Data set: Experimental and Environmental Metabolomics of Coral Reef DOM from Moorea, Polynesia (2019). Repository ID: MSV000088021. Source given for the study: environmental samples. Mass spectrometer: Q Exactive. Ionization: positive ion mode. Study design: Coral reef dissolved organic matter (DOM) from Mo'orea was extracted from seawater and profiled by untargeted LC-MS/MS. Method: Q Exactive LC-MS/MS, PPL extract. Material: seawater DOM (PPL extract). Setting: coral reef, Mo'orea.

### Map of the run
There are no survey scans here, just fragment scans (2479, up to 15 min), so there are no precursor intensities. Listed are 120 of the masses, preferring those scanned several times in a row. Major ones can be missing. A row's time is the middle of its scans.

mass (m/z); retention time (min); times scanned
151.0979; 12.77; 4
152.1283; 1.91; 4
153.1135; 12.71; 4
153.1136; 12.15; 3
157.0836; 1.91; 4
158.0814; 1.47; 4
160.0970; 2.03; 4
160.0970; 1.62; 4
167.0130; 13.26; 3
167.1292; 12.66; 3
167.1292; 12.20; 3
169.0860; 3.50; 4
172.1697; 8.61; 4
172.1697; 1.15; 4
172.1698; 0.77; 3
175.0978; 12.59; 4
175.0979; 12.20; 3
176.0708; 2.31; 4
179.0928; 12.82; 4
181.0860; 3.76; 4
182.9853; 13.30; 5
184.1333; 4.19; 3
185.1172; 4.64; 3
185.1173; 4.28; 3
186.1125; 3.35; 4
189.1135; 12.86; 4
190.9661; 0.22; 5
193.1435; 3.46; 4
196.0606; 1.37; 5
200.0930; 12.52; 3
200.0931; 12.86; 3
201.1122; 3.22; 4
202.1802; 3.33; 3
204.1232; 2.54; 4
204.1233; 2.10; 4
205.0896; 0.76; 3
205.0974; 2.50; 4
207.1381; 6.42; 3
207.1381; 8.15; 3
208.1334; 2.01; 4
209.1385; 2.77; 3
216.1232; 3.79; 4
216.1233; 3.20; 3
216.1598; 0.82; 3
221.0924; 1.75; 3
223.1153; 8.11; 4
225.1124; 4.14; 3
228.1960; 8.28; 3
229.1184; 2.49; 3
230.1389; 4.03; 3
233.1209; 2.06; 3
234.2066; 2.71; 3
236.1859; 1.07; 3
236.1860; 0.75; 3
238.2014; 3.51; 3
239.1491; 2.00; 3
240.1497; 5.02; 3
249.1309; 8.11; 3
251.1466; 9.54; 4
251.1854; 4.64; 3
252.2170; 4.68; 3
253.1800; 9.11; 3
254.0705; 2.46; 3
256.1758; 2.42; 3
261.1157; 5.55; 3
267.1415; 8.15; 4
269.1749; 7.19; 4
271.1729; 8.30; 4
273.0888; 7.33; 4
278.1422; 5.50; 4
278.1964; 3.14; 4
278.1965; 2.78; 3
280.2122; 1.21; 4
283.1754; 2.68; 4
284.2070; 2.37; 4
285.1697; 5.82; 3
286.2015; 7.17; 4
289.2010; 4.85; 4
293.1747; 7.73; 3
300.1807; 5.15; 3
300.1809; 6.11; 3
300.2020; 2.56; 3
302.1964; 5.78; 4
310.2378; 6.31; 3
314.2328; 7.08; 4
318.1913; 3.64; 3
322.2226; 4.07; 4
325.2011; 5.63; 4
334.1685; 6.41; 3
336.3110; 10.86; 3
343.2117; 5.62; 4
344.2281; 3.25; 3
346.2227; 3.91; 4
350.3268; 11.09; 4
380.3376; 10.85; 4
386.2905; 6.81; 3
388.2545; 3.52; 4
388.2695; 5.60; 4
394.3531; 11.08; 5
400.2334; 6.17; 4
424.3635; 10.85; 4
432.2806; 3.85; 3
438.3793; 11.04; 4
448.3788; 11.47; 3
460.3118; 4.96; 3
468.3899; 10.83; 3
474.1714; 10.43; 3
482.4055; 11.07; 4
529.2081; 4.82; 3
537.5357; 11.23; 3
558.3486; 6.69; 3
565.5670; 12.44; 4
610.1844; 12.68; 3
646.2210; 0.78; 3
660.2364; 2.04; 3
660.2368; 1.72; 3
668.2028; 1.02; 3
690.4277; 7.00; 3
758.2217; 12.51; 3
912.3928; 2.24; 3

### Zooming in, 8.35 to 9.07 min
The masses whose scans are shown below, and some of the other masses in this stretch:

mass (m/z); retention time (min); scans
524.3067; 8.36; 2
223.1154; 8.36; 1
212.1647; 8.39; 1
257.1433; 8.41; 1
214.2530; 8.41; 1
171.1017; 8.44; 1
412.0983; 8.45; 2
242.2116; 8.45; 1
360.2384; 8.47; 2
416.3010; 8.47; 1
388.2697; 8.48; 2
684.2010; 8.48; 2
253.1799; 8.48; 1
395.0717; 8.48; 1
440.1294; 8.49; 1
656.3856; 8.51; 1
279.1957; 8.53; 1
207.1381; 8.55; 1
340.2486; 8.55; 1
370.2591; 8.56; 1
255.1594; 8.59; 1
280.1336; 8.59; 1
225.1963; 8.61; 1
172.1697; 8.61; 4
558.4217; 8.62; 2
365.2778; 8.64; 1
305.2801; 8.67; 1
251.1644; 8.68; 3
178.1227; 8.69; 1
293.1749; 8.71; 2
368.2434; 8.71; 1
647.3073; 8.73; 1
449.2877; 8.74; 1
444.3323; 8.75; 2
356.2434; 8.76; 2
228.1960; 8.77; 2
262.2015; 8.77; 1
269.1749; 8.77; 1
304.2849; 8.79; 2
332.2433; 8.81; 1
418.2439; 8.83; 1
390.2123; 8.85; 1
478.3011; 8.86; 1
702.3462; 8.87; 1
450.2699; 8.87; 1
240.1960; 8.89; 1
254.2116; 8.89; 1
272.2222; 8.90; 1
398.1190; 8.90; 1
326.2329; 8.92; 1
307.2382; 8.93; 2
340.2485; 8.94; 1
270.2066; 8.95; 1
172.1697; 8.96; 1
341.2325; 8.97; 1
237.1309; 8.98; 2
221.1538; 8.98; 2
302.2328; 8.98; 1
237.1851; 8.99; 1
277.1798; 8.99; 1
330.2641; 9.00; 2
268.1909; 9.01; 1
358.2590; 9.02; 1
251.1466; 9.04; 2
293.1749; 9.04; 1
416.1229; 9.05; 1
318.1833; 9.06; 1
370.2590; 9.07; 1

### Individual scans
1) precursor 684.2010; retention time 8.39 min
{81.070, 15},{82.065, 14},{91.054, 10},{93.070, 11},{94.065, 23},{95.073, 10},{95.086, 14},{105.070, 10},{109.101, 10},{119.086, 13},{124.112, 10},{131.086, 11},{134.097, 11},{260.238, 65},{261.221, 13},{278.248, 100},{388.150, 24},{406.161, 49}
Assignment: Low-mass fragments fit 134.097 C9H12N+, 131.086 C10H11+, 124.112 C8H14N+, 119.086 C9H11+, 109.101 C8H13+, 105.070 C8H9+, 95.086 C7H11+, 94.065 C6H8N+, 93.070 C7H9+, 91.054 C7H7+, 82.065 C5H8N+, 81.070 C6H9+.

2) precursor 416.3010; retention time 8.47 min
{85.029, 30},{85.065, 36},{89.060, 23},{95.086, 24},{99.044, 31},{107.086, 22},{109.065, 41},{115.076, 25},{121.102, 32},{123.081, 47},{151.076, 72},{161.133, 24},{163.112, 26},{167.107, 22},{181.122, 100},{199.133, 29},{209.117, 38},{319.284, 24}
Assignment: C22H42NO6+; most likely C22H38O6 as [M+NH4]+. No structure assigned. (p = 0.93).
Peak assignments:
- 85.029 C4H5O2+
- 85.065 C5H9O+
- 95.086 C7H11+
- 99.044 C5H7O2+
- 107.086 C8H11+
- 109.065 C7H9O+
- 115.076 C6H11O2+
- 123.081 C8H11O+
- 151.076 C9H11O2+
- 161.133 C12H17+
- 163.112 C11H15O+
- 167.107 C10H15O2+
- 181.122 C11H17O2+
- 199.133 C11H19O3+
- 209.117 C12H17O3+

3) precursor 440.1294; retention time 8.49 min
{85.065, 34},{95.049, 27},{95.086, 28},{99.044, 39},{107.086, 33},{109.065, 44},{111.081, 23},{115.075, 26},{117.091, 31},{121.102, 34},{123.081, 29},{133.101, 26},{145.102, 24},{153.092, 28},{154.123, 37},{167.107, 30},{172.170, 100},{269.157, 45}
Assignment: Low-mass fragments fit 172.170 C10H22NO+, 167.107 C10H15O2+, 154.123 C9H16NO+, 153.092 C9H13O2+, 145.102 C11H13+, 133.101 C10H13+, 123.081 C8H11O+, 117.091 C6H13O2+, 115.075 C6H11O2+, 111.081 C7H11O+, 109.065 C7H9O+, 107.086 C8H11+, 99.044 C5H7O2+, 95.086 C7H11+, 95.049 C6H7O+, 85.065 C5H9O+. Candidate ion formulas, none certain: C21H27ClNO5S+ 0.10.

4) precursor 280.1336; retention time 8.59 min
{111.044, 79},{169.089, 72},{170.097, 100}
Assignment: The ion is C18H18NO2+. (p = 0.99).
Peak assignments:
- 111.044 C6H7O2+
- 169.089 C12H11N+•
- 170.097 C12H12N+

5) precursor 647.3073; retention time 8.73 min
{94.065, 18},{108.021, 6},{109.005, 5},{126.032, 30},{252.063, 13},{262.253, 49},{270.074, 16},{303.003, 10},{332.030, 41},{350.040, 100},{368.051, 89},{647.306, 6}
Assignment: Low-mass fragments fit 94.065 C6H8N+. Candidate ion formulas, none certain: C35H43N4O8+ 0.14.

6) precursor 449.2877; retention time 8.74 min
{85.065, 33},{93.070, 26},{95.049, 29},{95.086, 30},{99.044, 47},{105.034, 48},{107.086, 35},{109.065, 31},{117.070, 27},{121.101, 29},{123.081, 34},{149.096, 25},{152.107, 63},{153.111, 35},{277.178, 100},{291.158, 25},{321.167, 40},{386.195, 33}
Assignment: Low-mass fragments fit 152.107 C9H14NO+, 149.096 C10H13O+, 123.081 C8H11O+, 117.070 C9H9+, 109.065 C7H9O+, 107.086 C8H11+, 99.044 C5H7O2+, 95.086 C7H11+, 95.049 C6H7O+, 93.070 C7H9+, 85.065 C5H9O+.

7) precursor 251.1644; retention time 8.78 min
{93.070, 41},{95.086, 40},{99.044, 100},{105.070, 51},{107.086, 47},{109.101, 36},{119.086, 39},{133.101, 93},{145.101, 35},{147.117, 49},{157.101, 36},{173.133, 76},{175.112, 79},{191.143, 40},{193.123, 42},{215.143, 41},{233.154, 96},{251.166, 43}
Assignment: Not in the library, but it fragments like 1-methyl-4-(6-methylhept-5-en-2-yl)-2,3-dioxabicyclo[2.2.2]oct-5-ene (CC(C)=CCCC(C)C12C=CC(C)(CC1)OO2) offset by +13.9793 = +O -H2. (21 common, 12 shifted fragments) Ion C15H23O3+, neutral C15H22O3. The formula is firmer than the structure.
Peak assignments:
- 93.070 C7H9+
- 95.086 C7H11+
- 99.044 C5H7O2+
- 105.070 C8H9+
- 107.086 C8H11+
- 109.101 C8H13+
- 119.086 C9H11+
- 133.101 C10H13+
- 145.101 C11H13+
- 147.117 C11H15+
- 175.112 C12H15O+
- 191.143 C13H19O+
- 193.123 C12H17O2+
- 215.143 C15H19O+
- 233.154 C15H21O2+
- 251.166 C15H23O3+ precursor

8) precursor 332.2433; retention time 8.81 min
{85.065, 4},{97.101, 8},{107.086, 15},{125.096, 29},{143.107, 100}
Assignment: The ion is C17H34NO5+. (p = 0.98).
Peak assignments:
- 85.065 C5H9O+
- 97.101 C7H13+
- 107.086 C8H11+
- 125.096 C8H13O+
- 143.107 C8H15O2+

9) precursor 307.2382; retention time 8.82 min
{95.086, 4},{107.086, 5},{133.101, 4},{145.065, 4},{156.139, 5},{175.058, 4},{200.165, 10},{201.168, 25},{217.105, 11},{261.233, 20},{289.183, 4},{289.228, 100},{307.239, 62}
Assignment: The ion is C18H31N2O2+. (p = 0.99).
Peak assignments:
- 95.086 C7H11+
- 107.086 C8H11+
- 133.101 C10H13+
- 145.065 C10H9O+
- 156.139 C9H18NO+
- 200.165 C11H22NO2+
- 261.233 C17H29N2+
- 289.228 C18H29N2O+
- 307.239 C18H31N2O2+ precursor

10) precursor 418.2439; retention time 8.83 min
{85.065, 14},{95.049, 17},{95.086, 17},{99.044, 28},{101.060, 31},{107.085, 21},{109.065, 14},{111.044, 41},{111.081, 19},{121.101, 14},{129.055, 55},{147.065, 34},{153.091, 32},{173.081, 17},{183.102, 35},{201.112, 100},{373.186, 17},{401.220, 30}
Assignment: The ion is C20H36NO8+. (p = 1.00).
Peak assignments:
- 85.065 C5H9O+
- 95.049 C6H7O+
- 95.086 C7H11+
- 99.044 C5H7O2+
- 101.060 C5H9O2+
- 107.085 C8H11+
- 109.065 C7H9O+
- 111.044 C6H7O2+
- 111.081 C7H11O+
- 129.055 C6H9O3+
- 147.065 C6H11O4+
- 153.091 C9H13O2+
- 173.081 C8H13O4+
- 183.102 C10H15O3+
- 201.112 C10H17O4+
- 373.186 C18H29O8+

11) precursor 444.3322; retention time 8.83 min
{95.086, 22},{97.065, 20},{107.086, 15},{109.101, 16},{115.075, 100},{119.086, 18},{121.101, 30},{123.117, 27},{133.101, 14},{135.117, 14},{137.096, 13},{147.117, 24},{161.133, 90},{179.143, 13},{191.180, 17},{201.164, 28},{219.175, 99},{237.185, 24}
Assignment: C24H46NO6+; most likely C24H42O6 as [M+NH4]+. No structure assigned. (p = 0.97).
Peak assignments:
- 95.086 C7H11+
- 97.065 C6H9O+
- 107.086 C8H11+
- 109.101 C8H13+
- 115.075 C6H11O2+
- 119.086 C9H11+
- 123.117 C9H15+
- 133.101 C10H13+
- 135.117 C10H15+
- 137.096 C9H13O+
- 147.117 C11H15+
- 161.133 C12H17+
- 179.143 C12H19O+
- 191.180 C14H23+
- 201.164 C15H21+
- 219.175 C15H23O+
- 237.185 C15H25O2+

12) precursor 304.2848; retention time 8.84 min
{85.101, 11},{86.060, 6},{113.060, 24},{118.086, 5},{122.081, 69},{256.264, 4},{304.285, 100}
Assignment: Tentative composition C17H38NO3+. (p = 0.55).
Peak assignments:
- 85.101 C6H13+
- 86.060 C4H8NO+
- 113.060 C6H9O2+
- 118.086 C5H12NO2+
- 122.081 C4H12NO3+
- 256.264 C16H34NO+
- 304.285 C17H38NO3+ precursor

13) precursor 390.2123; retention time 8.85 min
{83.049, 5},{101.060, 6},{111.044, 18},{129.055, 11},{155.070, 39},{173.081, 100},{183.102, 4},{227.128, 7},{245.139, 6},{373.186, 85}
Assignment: C18H32NO8+; most likely C18H28O8 as [M+NH4]+. No structure assigned. (p = 1.00).
Peak assignments:
- 83.049 C5H7O+
- 101.060 C5H9O2+
- 111.044 C6H7O2+
- 129.055 C6H9O3+
- 155.070 C8H11O3+
- 173.081 C8H13O4+
- 183.102 C10H15O3+
- 227.128 C12H19O4+
- 245.139 C12H21O5+
- 373.186 C18H29O8+
Structure candidates for C18H28O8 [M+NH4]+, most likely first:
- O=C1CCCCC(=O)OCCOC(=O)CCCCC(=O)OCCCCO1 (in silico): 11%
- none of these: 89%

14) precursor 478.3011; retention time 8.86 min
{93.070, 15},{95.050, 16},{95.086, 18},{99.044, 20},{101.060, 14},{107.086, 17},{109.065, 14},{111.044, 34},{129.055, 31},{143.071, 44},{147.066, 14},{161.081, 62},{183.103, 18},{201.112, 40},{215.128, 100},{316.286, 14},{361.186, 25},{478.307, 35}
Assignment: C23H44NO9+; most likely C23H40O9 as [M+NH4]+. No structure assigned. (p = 0.97).
Peak assignments:
- 93.070 C7H9+
- 95.050 C6H7O+
- 95.086 C7H11+
- 99.044 C5H7O2+
- 101.060 C5H9O2+
- 107.086 C8H11+
- 109.065 C7H9O+
- 111.044 C6H7O2+
- 129.055 C6H9O3+
- 143.071 C7H11O3+
- 147.066 C6H11O4+
- 161.081 C7H13O4+
- 183.103 C10H15O3+
- 201.112 C10H17O4+
- 215.128 C11H19O4+
- 361.186 C17H29O8+
- 478.307 C23H44NO9+ precursor

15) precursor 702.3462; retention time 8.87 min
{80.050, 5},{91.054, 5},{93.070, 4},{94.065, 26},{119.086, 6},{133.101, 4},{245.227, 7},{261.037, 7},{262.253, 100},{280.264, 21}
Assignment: Tentative composition C30H57NO15P+. (p = 0.77).
Peak assignments:
- 80.050 C5H6N+
- 91.054 C7H7+
- 93.070 C7H9+
- 94.065 C6H8N+
- 119.086 C9H11+
- 133.101 C10H13+
- 245.227 C18H29+
- 261.037 C6H14O9P+
- 262.253 C18H32N+
- 280.264 C18H34NO+

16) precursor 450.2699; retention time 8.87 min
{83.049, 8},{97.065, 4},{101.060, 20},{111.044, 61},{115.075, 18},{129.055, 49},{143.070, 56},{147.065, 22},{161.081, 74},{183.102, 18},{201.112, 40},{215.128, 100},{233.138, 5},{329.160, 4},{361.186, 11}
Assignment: C21H40NO9+; most likely C21H36O9 as [M+NH4]+. No structure assigned. (p = 0.98).
Peak assignments:
- 83.049 C5H7O+
- 97.065 C6H9O+
- 101.060 C5H9O2+
- 111.044 C6H7O2+
- 115.075 C6H11O2+
- 129.055 C6H9O3+
- 143.070 C7H11O3+
- 147.065 C6H11O4+
- 161.081 C7H13O4+
- 183.102 C10H15O3+
- 201.112 C10H17O4+
- 215.128 C11H19O4+
- 233.138 C11H21O5+
- 361.186 C17H29O8+

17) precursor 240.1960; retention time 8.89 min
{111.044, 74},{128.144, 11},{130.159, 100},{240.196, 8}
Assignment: C14H26NO2+; most likely C14H25NO2 as [M+H]+. No structure assigned. (p = 0.92).
Peak assignments:
- 111.044 C6H7O2+
- 128.144 C8H18N+
- 130.159 C8H20N+
- 240.196 C14H26NO2+ precursor
Structure candidates for C14H25NO2 [M+H]+, most likely first:
- [5-[(octylamino)methyl]furan-2-yl]methanol, CCCCCCCCNCc1ccc(CO)o1: 45%
- [5-[(dibutylamino)methyl]furan-2-yl]methanol, CCCCN(CCCC)Cc1ccc(CO)o1: 24%
- [5-[[bis(2-methylpropyl)amino]methyl]furan-2-yl]methanol, CC(C)CN(Cc1ccc(CO)o1)CC(C)C: 4%
- none of these: 27%

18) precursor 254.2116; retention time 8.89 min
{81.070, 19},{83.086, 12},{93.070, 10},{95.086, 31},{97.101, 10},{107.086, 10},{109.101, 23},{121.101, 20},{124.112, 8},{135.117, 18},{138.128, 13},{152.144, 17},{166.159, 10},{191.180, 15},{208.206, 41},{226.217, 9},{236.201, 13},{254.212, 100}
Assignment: The ion is C15H28NO2+. (p = 0.99).
Peak assignments:
- 81.070 C6H9+
- 83.086 C6H11+
- 93.070 C7H9+
- 95.086 C7H11+
- 97.101 C7H13+
- 107.086 C8H11+
- 109.101 C8H13+
- 124.112 C8H14N+
- 135.117 C10H15+
- 138.128 C9H16N+
- 152.144 C10H18N+
- 166.159 C11H20N+
- 191.180 C14H23+
- 208.206 C14H26N+
- 226.217 C14H28NO+
- 236.201 C15H26NO+
- 254.212 C15H28NO2+ precursor

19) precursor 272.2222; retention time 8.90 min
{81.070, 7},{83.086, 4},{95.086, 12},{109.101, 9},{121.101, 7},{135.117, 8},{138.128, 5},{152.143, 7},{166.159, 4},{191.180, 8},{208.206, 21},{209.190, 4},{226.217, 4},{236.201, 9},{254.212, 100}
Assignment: C15H30NO3+; most likely C15H29NO3 as [M+H]+. No structure assigned. (p = 0.98).
Peak assignments:
- 81.070 C6H9+
- 83.086 C6H11+
- 95.086 C7H11+
- 109.101 C8H13+
- 135.117 C10H15+
- 138.128 C9H16N+
- 152.143 C10H18N+
- 166.159 C11H20N+
- 191.180 C14H23+
- 208.206 C14H26N+
- 209.190 C14H25O+
- 226.217 C14H28NO+
- 236.201 C15H26NO+
- 254.212 C15H28NO2+
Structure candidates for C15H29NO3 [M+H]+, most likely first:
- 15-amino-15-oxopentadecanoic acid, NC(=O)CCCCCCCCCCCCCC(=O)O (in silico): 16%
- none of these: 84%

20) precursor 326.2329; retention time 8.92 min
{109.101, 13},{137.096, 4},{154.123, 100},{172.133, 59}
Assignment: The ion is C18H32NO4+. (p = 1.00).
Peak assignments:
- 109.101 C8H13+
- 137.096 C9H13O+
- 154.123 C9H16NO+
- 172.133 C9H18NO2+

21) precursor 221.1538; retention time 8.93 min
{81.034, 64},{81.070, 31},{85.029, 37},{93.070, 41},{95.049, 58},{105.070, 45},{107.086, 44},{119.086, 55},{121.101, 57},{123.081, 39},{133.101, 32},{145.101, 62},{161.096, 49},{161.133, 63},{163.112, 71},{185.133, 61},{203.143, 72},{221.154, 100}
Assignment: The ion is C14H21O2+. (p = 1.00).
Peak assignments:
- 81.034 C5H5O+
- 81.070 C6H9+
- 85.029 C4H5O2+
- 93.070 C7H9+
- 95.049 C6H7O+
- 105.070 C8H9+
- 107.086 C8H11+
- 119.086 C9H11+
- 123.081 C8H11O+
- 133.101 C10H13+
- 145.101 C11H13+
- 161.096 C11H13O+
- 161.133 C12H17+
- 163.112 C11H15O+
- 185.133 C14H17+
- 203.143 C14H19O+
- 221.154 C14H21O2+ precursor

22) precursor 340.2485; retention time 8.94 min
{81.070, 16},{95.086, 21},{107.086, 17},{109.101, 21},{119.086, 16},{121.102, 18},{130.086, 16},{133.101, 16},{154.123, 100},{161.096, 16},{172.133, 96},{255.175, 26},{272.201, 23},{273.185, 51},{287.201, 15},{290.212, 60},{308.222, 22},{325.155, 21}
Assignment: The ion is C19H34NO4+. (p = 0.98).
Peak assignments:
- 81.070 C6H9+
- 95.086 C7H11+
- 107.086 C8H11+
- 109.101 C8H13+
- 119.086 C9H11+
- 130.086 C6H12NO2+
- 133.101 C10H13+
- 154.123 C9H16NO+
- 161.096 C11H13O+
- 172.133 C9H18NO2+
- 255.175 C18H23O+
- 272.201 C18H26NO+
- 273.185 C18H25O2+
- 287.201 C19H27O2+
- 290.212 C18H28NO2+
- 308.222 C18H30NO3+

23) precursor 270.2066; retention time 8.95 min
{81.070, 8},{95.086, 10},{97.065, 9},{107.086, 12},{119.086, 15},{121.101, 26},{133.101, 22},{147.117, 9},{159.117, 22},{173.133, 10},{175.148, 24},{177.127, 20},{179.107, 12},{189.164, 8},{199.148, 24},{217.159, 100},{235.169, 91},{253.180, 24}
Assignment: C15H28NO3+; most likely C15H24O3 as [M+NH4]+. No structure assigned. (p = 1.00).
Peak assignments:
- 81.070 C6H9+
- 95.086 C7H11+
- 97.065 C6H9O+
- 107.086 C8H11+
- 119.086 C9H11+
- 133.101 C10H13+
- 147.117 C11H15+
- 159.117 C12H15+
- 173.133 C13H17+
- 175.148 C13H19+
- 177.127 C12H17O+
- 189.164 C14H21+
- 199.148 C15H19+
- 217.159 C15H21O+
- 235.169 C15H23O2+
- 253.180 C15H25O3+

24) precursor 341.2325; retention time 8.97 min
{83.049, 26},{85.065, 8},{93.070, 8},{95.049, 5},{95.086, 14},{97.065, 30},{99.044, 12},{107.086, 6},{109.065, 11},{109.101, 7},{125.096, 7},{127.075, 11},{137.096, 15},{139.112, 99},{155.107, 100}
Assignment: The ion is C19H33O5+. (p = 0.91).
Peak assignments:
- 83.049 C5H7O+
- 85.065 C5H9O+
- 93.070 C7H9+
- 95.049 C6H7O+
- 95.086 C7H11+
- 97.065 C6H9O+
- 99.044 C5H7O2+
- 107.086 C8H11+
- 109.065 C7H9O+
- 109.101 C8H13+
- 125.096 C8H13O+
- 127.075 C7H11O2+
- 137.096 C9H13O+
- 139.112 C9H15O+
- 155.107 C9H15O2+

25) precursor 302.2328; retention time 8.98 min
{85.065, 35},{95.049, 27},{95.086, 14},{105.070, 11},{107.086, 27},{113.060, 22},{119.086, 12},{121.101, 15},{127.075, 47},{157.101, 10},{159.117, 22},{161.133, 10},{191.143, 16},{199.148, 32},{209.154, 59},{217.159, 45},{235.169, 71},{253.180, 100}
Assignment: The ion is C16H32NO4+. (p = 0.99).
Peak assignments:
- 85.065 C5H9O+
- 95.049 C6H7O+
- 95.086 C7H11+
- 105.070 C8H9+
- 107.086 C8H11+
- 113.060 C6H9O2+
- 119.086 C9H11+
- 127.075 C7H11O2+
- 157.101 C12H13+
- 159.117 C12H15+
- 161.133 C12H17+
- 191.143 C13H19O+
- 199.148 C15H19+
- 209.154 C13H21O2+
- 217.159 C15H21O+
- 235.169 C15H23O2+
- 253.180 C15H25O3+

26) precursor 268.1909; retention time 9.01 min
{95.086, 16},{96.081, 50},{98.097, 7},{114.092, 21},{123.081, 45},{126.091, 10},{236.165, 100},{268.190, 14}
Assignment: The ion is C15H26NO3+. (p = 1.00).
Peak assignments:
- 95.086 C7H11+
- 96.081 C6H10N+
- 98.097 C6H12N+
- 114.092 C6H12NO+
- 123.081 C8H11O+
- 126.091 C7H12NO+
- 236.165 C14H22NO2+
- 268.190 C15H26NO3+ precursor

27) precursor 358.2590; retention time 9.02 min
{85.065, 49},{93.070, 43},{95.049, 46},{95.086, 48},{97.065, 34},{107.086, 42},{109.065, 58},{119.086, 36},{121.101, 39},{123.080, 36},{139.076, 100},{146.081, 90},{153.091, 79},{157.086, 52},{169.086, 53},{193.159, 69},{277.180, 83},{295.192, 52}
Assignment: The ion is C19H36NO5+. (p = 0.99).
Peak assignments:
- 85.065 C5H9O+
- 93.070 C7H9+
- 95.049 C6H7O+
- 95.086 C7H11+
- 97.065 C6H9O+
- 107.086 C8H11+
- 109.065 C7H9O+
- 119.086 C9H11+
- 123.080 C8H11O+
- 139.076 C8H11O2+
- 153.091 C9H13O2+
- 157.086 C8H13O3+
- 169.086 C9H13O3+
- 193.159 C13H21O+
- 277.180 C17H25O3+

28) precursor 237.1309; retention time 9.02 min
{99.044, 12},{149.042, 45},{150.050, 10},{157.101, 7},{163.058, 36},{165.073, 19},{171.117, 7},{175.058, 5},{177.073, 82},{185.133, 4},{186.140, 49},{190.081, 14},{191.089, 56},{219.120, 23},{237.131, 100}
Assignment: The ion is C14H21OS+. (p = 0.99).
Peak assignments:
- 149.042 C9H9S+
- 150.050 C9H10S+•
- 157.101 C12H13+
- 163.058 C10H11S+
- 165.073 C10H13S+
- 171.117 C13H15+
- 175.058 C11H11S+
- 177.073 C11H13S+
- 185.133 C14H17+
- 186.140 C14H18+•
- 190.081 C12H14S+•
- 191.089 C12H15S+
- 219.120 C14H19S+
- 237.131 C14H21OS+ precursor

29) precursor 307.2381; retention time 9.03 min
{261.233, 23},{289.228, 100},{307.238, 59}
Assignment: The ion is C18H31N2O2+. (p = 0.99).
Peak assignments:
- 261.233 C17H29N2+
- 289.228 C18H29N2O+
- 307.238 C18H31N2O2+ precursor

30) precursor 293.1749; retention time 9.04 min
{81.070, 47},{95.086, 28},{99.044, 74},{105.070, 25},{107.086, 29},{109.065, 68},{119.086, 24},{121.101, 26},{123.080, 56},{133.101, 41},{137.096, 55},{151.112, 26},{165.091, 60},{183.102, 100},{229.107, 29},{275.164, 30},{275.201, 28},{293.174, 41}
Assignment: The ion is C17H25O4+. (p = 0.98).
Peak assignments:
- 81.070 C6H9+
- 95.086 C7H11+
- 99.044 C5H7O2+
- 105.070 C8H9+
- 107.086 C8H11+
- 109.065 C7H9O+
- 119.086 C9H11+
- 123.080 C8H11O+
- 133.101 C10H13+
- 137.096 C9H13O+
- 151.112 C10H15O+
- 165.091 C10H13O2+
- 183.102 C10H15O3+
- 275.164 C17H23O3+
- 293.174 C17H25O4+ precursor

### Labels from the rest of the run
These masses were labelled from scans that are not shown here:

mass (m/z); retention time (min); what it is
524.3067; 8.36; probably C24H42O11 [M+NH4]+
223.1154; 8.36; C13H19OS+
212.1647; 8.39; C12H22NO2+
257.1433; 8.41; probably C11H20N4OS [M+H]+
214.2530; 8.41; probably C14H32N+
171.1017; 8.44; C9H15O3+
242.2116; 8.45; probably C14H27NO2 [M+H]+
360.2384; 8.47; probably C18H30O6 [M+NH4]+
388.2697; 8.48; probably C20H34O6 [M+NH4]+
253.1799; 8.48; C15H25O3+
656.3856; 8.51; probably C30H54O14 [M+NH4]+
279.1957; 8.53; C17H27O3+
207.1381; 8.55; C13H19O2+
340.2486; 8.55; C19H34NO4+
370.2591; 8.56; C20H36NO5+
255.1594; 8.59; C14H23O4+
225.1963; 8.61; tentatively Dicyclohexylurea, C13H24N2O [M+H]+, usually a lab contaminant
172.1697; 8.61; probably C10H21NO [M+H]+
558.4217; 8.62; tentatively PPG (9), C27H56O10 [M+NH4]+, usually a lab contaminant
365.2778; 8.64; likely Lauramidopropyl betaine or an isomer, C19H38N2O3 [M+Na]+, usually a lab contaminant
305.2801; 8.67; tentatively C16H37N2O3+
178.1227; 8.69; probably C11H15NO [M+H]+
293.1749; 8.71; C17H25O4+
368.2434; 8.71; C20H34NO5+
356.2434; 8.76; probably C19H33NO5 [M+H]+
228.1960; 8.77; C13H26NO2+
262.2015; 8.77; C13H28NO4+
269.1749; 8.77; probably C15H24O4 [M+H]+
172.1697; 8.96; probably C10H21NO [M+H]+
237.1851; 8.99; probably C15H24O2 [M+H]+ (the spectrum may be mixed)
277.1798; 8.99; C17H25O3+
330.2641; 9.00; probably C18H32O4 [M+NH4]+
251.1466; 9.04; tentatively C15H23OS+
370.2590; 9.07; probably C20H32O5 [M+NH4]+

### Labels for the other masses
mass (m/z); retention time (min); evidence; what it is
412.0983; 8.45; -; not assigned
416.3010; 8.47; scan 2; probably C22H38O6 [M+NH4]+
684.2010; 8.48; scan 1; not assigned
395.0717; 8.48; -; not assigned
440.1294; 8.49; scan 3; not assigned
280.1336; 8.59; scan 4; C18H18NO2+
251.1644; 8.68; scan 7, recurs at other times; C15H23O3+ (perhaps background, or a peak's tail)
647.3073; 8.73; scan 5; not assigned
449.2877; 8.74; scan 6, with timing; probably [M+Na]+ of the molecule that gives 444.3323 (C24H42O6)
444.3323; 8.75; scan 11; probably C24H42O6 [M+NH4]+
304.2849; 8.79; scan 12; tentatively C17H38NO3+
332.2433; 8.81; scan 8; C17H34NO5+
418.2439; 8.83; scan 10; C20H36NO8+
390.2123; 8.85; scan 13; probably C18H28O8 [M+NH4]+
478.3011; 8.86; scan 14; probably C23H40O9 [M+NH4]+
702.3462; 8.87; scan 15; tentatively C30H57NO15P+
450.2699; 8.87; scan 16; probably C21H36O9 [M+NH4]+
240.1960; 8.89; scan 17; probably C14H25NO2 [M+H]+
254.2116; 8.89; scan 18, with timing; probably [M+H-H2O]+ of the molecule that gives 272.2222 (C15H29NO3)
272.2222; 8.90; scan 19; probably C15H29NO3 [M+H]+
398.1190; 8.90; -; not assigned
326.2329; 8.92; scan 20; C18H32NO4+
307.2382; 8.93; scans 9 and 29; C18H31N2O2+
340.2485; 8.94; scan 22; C19H34NO4+
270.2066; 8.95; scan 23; probably C15H24O3 [M+NH4]+
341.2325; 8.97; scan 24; C19H33O5+
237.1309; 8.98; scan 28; C14H21OS+
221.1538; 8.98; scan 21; C14H21O2+
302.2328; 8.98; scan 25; C16H32NO4+
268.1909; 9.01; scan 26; C15H26NO3+
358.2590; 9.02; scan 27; C19H36NO5+
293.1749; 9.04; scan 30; C17H25O4+
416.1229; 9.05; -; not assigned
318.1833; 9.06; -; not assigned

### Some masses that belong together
- At 8.75 min, 2 masses probably come from one molecule, C24H42O6: 444.3323 [M+NH4]+ and 449.2877 [M+Na]+.
- At 8.90 min, 2 masses probably come from one molecule, C15H29NO3: 272.2222 [M+H]+ and 254.2116 [M+H-H2O]+.